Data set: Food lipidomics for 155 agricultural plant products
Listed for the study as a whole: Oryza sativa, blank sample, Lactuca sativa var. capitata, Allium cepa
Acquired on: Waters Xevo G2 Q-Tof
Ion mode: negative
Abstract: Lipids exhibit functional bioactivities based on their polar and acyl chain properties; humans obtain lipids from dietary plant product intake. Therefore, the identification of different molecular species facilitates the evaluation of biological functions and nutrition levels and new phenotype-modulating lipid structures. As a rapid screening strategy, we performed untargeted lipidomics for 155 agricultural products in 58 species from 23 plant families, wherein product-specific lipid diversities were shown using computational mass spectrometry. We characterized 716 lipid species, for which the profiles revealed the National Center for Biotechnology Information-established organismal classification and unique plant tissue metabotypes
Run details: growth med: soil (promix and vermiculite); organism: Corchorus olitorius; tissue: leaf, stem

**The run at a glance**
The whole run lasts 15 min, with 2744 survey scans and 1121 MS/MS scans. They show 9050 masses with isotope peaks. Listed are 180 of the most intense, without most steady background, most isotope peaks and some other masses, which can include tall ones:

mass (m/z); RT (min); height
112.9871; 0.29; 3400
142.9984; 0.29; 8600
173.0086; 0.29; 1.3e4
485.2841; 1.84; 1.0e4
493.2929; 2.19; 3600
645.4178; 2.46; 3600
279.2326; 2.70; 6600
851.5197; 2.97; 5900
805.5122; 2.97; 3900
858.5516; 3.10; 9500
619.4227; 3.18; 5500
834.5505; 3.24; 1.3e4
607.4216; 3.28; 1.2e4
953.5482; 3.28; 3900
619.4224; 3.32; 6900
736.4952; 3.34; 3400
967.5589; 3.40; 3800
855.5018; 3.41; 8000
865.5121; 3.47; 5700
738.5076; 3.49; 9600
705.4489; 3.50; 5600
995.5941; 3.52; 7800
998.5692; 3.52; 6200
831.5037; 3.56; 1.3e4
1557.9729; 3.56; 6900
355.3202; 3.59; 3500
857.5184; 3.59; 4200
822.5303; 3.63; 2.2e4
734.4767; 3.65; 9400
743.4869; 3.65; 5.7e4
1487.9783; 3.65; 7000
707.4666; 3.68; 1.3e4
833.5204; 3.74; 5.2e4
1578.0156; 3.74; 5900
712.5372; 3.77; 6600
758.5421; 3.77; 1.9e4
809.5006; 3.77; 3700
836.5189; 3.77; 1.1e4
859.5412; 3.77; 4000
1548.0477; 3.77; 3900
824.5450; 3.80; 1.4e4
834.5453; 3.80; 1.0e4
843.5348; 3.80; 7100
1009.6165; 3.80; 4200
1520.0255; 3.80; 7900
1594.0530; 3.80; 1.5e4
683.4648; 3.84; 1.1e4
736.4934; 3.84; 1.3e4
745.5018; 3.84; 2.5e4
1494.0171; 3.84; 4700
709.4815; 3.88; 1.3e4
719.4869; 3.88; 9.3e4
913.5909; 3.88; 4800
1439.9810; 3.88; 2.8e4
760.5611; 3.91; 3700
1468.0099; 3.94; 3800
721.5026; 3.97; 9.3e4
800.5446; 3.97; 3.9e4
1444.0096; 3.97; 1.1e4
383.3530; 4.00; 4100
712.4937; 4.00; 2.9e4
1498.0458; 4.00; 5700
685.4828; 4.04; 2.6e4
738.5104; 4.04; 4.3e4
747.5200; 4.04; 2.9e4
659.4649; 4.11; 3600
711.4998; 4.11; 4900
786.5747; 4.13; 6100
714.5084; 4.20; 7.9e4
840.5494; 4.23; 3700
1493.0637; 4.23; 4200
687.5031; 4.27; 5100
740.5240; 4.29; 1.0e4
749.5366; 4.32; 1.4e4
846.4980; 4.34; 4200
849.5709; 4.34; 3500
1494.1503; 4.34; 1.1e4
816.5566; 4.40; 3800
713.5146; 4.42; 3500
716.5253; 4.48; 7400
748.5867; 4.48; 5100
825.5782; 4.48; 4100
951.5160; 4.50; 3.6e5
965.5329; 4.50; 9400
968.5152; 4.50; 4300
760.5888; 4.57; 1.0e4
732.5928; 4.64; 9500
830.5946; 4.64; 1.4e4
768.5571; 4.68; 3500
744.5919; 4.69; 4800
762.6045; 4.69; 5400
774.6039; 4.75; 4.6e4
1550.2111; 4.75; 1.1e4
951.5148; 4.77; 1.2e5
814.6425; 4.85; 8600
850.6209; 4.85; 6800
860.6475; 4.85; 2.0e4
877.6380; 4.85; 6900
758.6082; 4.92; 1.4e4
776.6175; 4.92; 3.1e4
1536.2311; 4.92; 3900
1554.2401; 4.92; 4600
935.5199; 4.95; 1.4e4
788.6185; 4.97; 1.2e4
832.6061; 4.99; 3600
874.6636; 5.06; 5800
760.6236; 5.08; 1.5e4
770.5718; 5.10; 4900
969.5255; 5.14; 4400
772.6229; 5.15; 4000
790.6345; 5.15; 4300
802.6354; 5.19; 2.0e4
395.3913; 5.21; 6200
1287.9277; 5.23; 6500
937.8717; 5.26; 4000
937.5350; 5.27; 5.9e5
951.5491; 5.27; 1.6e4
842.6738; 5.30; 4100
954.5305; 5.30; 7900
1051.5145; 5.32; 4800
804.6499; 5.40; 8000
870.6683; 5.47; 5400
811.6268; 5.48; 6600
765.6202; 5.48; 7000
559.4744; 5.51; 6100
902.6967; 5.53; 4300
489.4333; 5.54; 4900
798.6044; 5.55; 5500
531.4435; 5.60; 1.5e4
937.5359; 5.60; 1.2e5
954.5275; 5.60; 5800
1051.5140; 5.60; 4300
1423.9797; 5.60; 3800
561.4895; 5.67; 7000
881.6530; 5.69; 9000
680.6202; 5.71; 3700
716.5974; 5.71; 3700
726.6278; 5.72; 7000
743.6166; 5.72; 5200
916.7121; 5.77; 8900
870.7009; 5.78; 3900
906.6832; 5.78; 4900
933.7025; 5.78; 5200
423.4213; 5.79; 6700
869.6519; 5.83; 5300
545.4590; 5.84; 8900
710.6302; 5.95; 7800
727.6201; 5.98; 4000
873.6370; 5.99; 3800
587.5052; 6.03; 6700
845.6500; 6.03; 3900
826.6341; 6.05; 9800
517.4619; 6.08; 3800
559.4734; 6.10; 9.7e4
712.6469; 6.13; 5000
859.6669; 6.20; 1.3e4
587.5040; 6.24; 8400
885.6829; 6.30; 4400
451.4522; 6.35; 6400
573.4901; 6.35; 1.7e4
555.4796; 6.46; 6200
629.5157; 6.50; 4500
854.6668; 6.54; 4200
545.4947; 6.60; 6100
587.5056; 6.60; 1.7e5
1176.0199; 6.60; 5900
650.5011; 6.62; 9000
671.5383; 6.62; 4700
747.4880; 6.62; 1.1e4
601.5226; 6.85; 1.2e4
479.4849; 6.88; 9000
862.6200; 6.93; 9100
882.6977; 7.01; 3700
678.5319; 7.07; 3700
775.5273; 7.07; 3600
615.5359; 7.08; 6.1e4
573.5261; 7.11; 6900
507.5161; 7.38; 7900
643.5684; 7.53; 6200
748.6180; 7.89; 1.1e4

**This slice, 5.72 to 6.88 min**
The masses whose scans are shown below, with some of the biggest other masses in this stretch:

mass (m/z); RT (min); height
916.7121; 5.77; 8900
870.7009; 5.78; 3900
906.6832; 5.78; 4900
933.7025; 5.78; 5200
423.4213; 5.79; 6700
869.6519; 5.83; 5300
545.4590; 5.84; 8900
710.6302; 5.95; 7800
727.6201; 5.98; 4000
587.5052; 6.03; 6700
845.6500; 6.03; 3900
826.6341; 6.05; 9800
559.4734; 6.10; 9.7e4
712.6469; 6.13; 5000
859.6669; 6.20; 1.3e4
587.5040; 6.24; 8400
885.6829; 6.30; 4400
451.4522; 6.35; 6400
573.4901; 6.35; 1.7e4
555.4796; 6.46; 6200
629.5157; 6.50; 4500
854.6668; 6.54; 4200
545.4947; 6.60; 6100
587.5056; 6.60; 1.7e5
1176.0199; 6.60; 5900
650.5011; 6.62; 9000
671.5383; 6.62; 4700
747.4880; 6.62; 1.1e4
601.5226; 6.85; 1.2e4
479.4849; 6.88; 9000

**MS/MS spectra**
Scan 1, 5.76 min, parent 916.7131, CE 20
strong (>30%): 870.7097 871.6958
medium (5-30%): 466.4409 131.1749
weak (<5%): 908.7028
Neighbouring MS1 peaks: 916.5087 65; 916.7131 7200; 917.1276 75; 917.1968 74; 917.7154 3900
Composition C51H98NO12-; not identified further.
Assigned peaks:
870.7097: C50H96NO10-
466.4409: C33H56N-

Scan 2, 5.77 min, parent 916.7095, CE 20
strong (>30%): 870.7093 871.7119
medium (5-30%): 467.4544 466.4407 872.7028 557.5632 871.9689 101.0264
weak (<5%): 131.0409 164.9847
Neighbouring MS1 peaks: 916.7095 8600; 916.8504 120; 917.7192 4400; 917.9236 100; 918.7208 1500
Composition C51H98NO12-; not identified further.
Assigned peaks:
870.7093: C50H96NO10-
557.5632: C39H73O-
466.4407: C33H56N-

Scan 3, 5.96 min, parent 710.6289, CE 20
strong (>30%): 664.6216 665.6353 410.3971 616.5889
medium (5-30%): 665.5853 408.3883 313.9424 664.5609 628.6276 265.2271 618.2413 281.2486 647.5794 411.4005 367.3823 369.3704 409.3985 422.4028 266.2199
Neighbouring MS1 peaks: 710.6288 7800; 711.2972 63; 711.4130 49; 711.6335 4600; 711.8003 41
Composition C43H84NO6-; not identified further. Class: Sphingolipids.
Assigned peaks:
664.6216: C42H82NO4-
628.6276: C39H82NO4-
616.5889: C37H78NO5-
422.4028: C27H52NO2-
410.3971: C26H52NO2-
369.3704: C24H49O2-
281.2486: C18H33O2-

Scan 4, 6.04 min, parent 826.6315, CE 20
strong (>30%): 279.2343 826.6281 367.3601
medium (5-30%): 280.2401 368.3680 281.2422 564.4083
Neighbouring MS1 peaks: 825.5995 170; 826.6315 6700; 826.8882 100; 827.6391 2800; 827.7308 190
Level 3: PE 18:2_24:0 | C47H90NO8P | [M-H]-.
Assigned peaks:
826.6281: precursor
367.3601: C24H47O2-
279.2343: C18H31O2-

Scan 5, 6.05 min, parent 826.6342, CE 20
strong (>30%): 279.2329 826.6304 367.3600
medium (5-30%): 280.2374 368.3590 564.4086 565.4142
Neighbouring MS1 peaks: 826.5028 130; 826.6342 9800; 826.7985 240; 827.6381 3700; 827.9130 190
Composition C47H89NO8P-; not identified further.
Assigned peaks:
826.6304: precursor
367.3600: C24H47O2-
279.2329: C18H31O2-

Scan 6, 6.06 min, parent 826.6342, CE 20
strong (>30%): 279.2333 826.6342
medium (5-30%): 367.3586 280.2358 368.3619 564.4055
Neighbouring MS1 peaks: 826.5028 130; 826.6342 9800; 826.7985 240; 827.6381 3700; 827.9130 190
C47H89NO8P-; most likely C47H90NO8P as [M-H]-. No structure assigned. Class: Glycerophospholipids.
Assigned peaks:
826.6342: precursor
564.4055: C29H59NO7P-
367.3586: C24H47O2-
279.2333: C18H31O2-

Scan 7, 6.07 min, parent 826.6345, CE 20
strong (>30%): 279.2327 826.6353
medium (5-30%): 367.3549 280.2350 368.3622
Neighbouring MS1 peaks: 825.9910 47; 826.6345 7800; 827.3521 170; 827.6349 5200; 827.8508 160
Composition C47H89NO8P-; not identified further.
Assigned peaks:
826.6353: precursor
367.3549: C24H47O2-
279.2327: C18H31O2-

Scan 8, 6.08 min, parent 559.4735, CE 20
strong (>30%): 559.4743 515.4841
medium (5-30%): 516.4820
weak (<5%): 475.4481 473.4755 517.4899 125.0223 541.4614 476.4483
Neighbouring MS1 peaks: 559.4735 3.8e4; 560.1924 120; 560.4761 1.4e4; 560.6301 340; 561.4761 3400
C36H63O4-; most likely C36H64O4 as [M-H]-. No structure assigned. Class: Organooxygen compounds.
Assigned peaks:
559.4743: precursor
541.4614: C36H61O3-
515.4841: C35H63O2-
475.4481: C32H59O2-
473.4755: C33H61O-

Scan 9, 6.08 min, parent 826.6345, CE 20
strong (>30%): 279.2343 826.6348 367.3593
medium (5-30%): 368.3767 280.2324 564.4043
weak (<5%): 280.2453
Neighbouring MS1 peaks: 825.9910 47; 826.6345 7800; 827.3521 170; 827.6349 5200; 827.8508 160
Composition C47H89NO8P-; not identified further.
Assigned peaks:
826.6348: precursor
564.4043: C29H59NO7P-
367.3593: C24H47O2-
279.2343: C18H31O2-

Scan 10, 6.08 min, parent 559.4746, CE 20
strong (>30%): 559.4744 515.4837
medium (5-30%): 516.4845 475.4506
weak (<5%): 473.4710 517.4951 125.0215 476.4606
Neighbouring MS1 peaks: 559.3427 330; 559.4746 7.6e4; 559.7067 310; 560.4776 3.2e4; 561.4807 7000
C36H63O4-; most likely C36H64O4 as [M-H]-. No structure assigned. Class: Organooxygen compounds.
Assigned peaks:
559.4744: precursor
515.4837: C35H63O2-
475.4506: C32H59O2-
473.4710: C33H61O-

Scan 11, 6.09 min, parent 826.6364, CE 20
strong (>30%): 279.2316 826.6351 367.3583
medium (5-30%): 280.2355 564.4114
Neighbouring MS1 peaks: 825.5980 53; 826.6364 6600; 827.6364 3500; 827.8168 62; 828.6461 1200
Lipid: PE 18:2_24:0 (C47H90NO8P, [M-H]-). Double-bond positions are not determined.
Assigned peaks:
826.6351: precursor
367.3583: C24H47O2-
279.2316: C18H31O2-

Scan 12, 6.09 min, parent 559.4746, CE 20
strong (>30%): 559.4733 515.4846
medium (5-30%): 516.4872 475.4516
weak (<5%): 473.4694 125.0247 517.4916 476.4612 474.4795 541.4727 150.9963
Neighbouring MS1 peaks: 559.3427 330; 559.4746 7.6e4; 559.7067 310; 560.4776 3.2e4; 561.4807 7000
C36H63O4-; most likely C36H64O4 as [M-H]-. No structure assigned.
Assigned peaks:
559.4733: precursor
515.4846: C35H63O2-
475.4516: C32H59O2-
473.4694: C33H61O-
125.0247: C6H5O3-

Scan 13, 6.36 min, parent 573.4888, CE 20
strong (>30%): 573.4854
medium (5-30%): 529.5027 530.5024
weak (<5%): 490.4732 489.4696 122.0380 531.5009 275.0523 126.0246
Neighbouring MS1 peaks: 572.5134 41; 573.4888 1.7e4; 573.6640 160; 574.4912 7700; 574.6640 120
C37H65O4-; most likely C37H66O4 as [M-H]-. No structure assigned.
Ranked candidates for C37H66O4 [M-H]-:
CCCCCCCCCCCCCCCCCCCCCCCCCCCCCCC(=O)c1c(O)cc(O)cc1O (in silico) (15%)
not listed (85%)
Assigned peaks:
573.4854: precursor
529.5027: C36H65O2-
489.4696: C33H61O2-

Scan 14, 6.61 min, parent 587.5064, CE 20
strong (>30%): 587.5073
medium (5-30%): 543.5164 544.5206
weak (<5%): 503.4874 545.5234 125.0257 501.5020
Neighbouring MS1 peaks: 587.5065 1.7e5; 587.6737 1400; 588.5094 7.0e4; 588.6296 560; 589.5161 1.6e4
C38H67O4-; most likely C38H68O4 as [M-H]-. No structure assigned.
Ranked candidates for C38H68O4 [M-H]-:
CCCCCCCCCCCCCCCCCCCCCCCCCCCCCCCC(=O)c1c(O)cc(O)cc1O (in silico) (11%)
not listed (89%)
Assigned peaks:
587.5073: precursor
543.5164: C37H67O2-
501.5020: C35H65O-

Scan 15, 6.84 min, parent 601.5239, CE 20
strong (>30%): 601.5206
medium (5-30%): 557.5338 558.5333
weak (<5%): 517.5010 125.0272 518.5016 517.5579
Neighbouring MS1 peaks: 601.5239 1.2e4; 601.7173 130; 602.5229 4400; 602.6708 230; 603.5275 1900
C39H69O4-; most likely C39H70O4 as [M-H]-. No structure assigned.
Ranked candidates for C39H70O4 [M-H]-:
CCCCCCCCCCCCCCCCCCCCCCCCCCCCCCCCC(=O)c1c(O)cc(O)cc1O (in silico) (20%)
not listed (80%)
Assigned peaks:
601.5206: precursor
557.5338: C38H69O2-
517.5010: C35H65O2-

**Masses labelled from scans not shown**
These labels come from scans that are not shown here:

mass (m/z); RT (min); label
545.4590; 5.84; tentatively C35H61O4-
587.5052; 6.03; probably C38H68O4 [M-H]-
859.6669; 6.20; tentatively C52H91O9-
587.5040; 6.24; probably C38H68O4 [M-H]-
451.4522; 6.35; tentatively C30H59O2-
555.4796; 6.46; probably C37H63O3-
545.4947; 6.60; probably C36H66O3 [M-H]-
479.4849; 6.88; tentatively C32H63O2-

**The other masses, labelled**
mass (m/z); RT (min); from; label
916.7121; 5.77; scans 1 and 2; C51H98NO12-, which with 870.7009, 906.6832 and 933.7025 fits [M+HCOO]- of C50H97NO10
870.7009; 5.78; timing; probably [M-H]- of the molecule that gives 916.7121 (C50H97NO10)
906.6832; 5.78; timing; probably [M+Cl]- of the molecule that gives 916.7121 (C50H97NO10)
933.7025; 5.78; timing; probably [M+NO3]- of the molecule that gives 916.7121 (C50H97NO10)
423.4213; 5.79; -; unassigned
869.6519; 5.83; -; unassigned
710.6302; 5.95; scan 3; C43H84NO6-
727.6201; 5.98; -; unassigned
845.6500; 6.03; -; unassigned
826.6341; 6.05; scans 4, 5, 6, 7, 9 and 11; PE 18:2_24:0, C47H90NO8P [M-H]-
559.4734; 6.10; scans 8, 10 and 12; probably C36H64O4 [M-H]-
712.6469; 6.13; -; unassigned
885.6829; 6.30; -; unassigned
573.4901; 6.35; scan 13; probably C37H66O4 [M-H]-
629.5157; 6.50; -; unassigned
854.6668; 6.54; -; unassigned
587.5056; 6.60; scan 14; probably C38H68O4 [M-H]-
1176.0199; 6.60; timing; probably [2M-H]- of the molecule that gives 587.5056 (C38H68O4)
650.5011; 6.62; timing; probably [M+NO3]- of the molecule that gives 587.5056 (C38H68O4)
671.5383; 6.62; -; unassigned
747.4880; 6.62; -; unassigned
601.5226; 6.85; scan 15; probably C39H70O4 [M-H]-

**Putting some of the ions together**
- At 5.77 min, 4 masses probably come from one molecule, C50H97NO10: 916.7121 [M+HCOO]-, 870.7009 [M-H]-, 906.6832 [M+Cl]- and 933.7025 [M+NO3]-.
- At 6.60 min, 3 masses probably come from one molecule, C38H68O4: 587.5056 [M-H]-, 650.5011 [M+NO3]- and 1176.0199 [2M-H]-.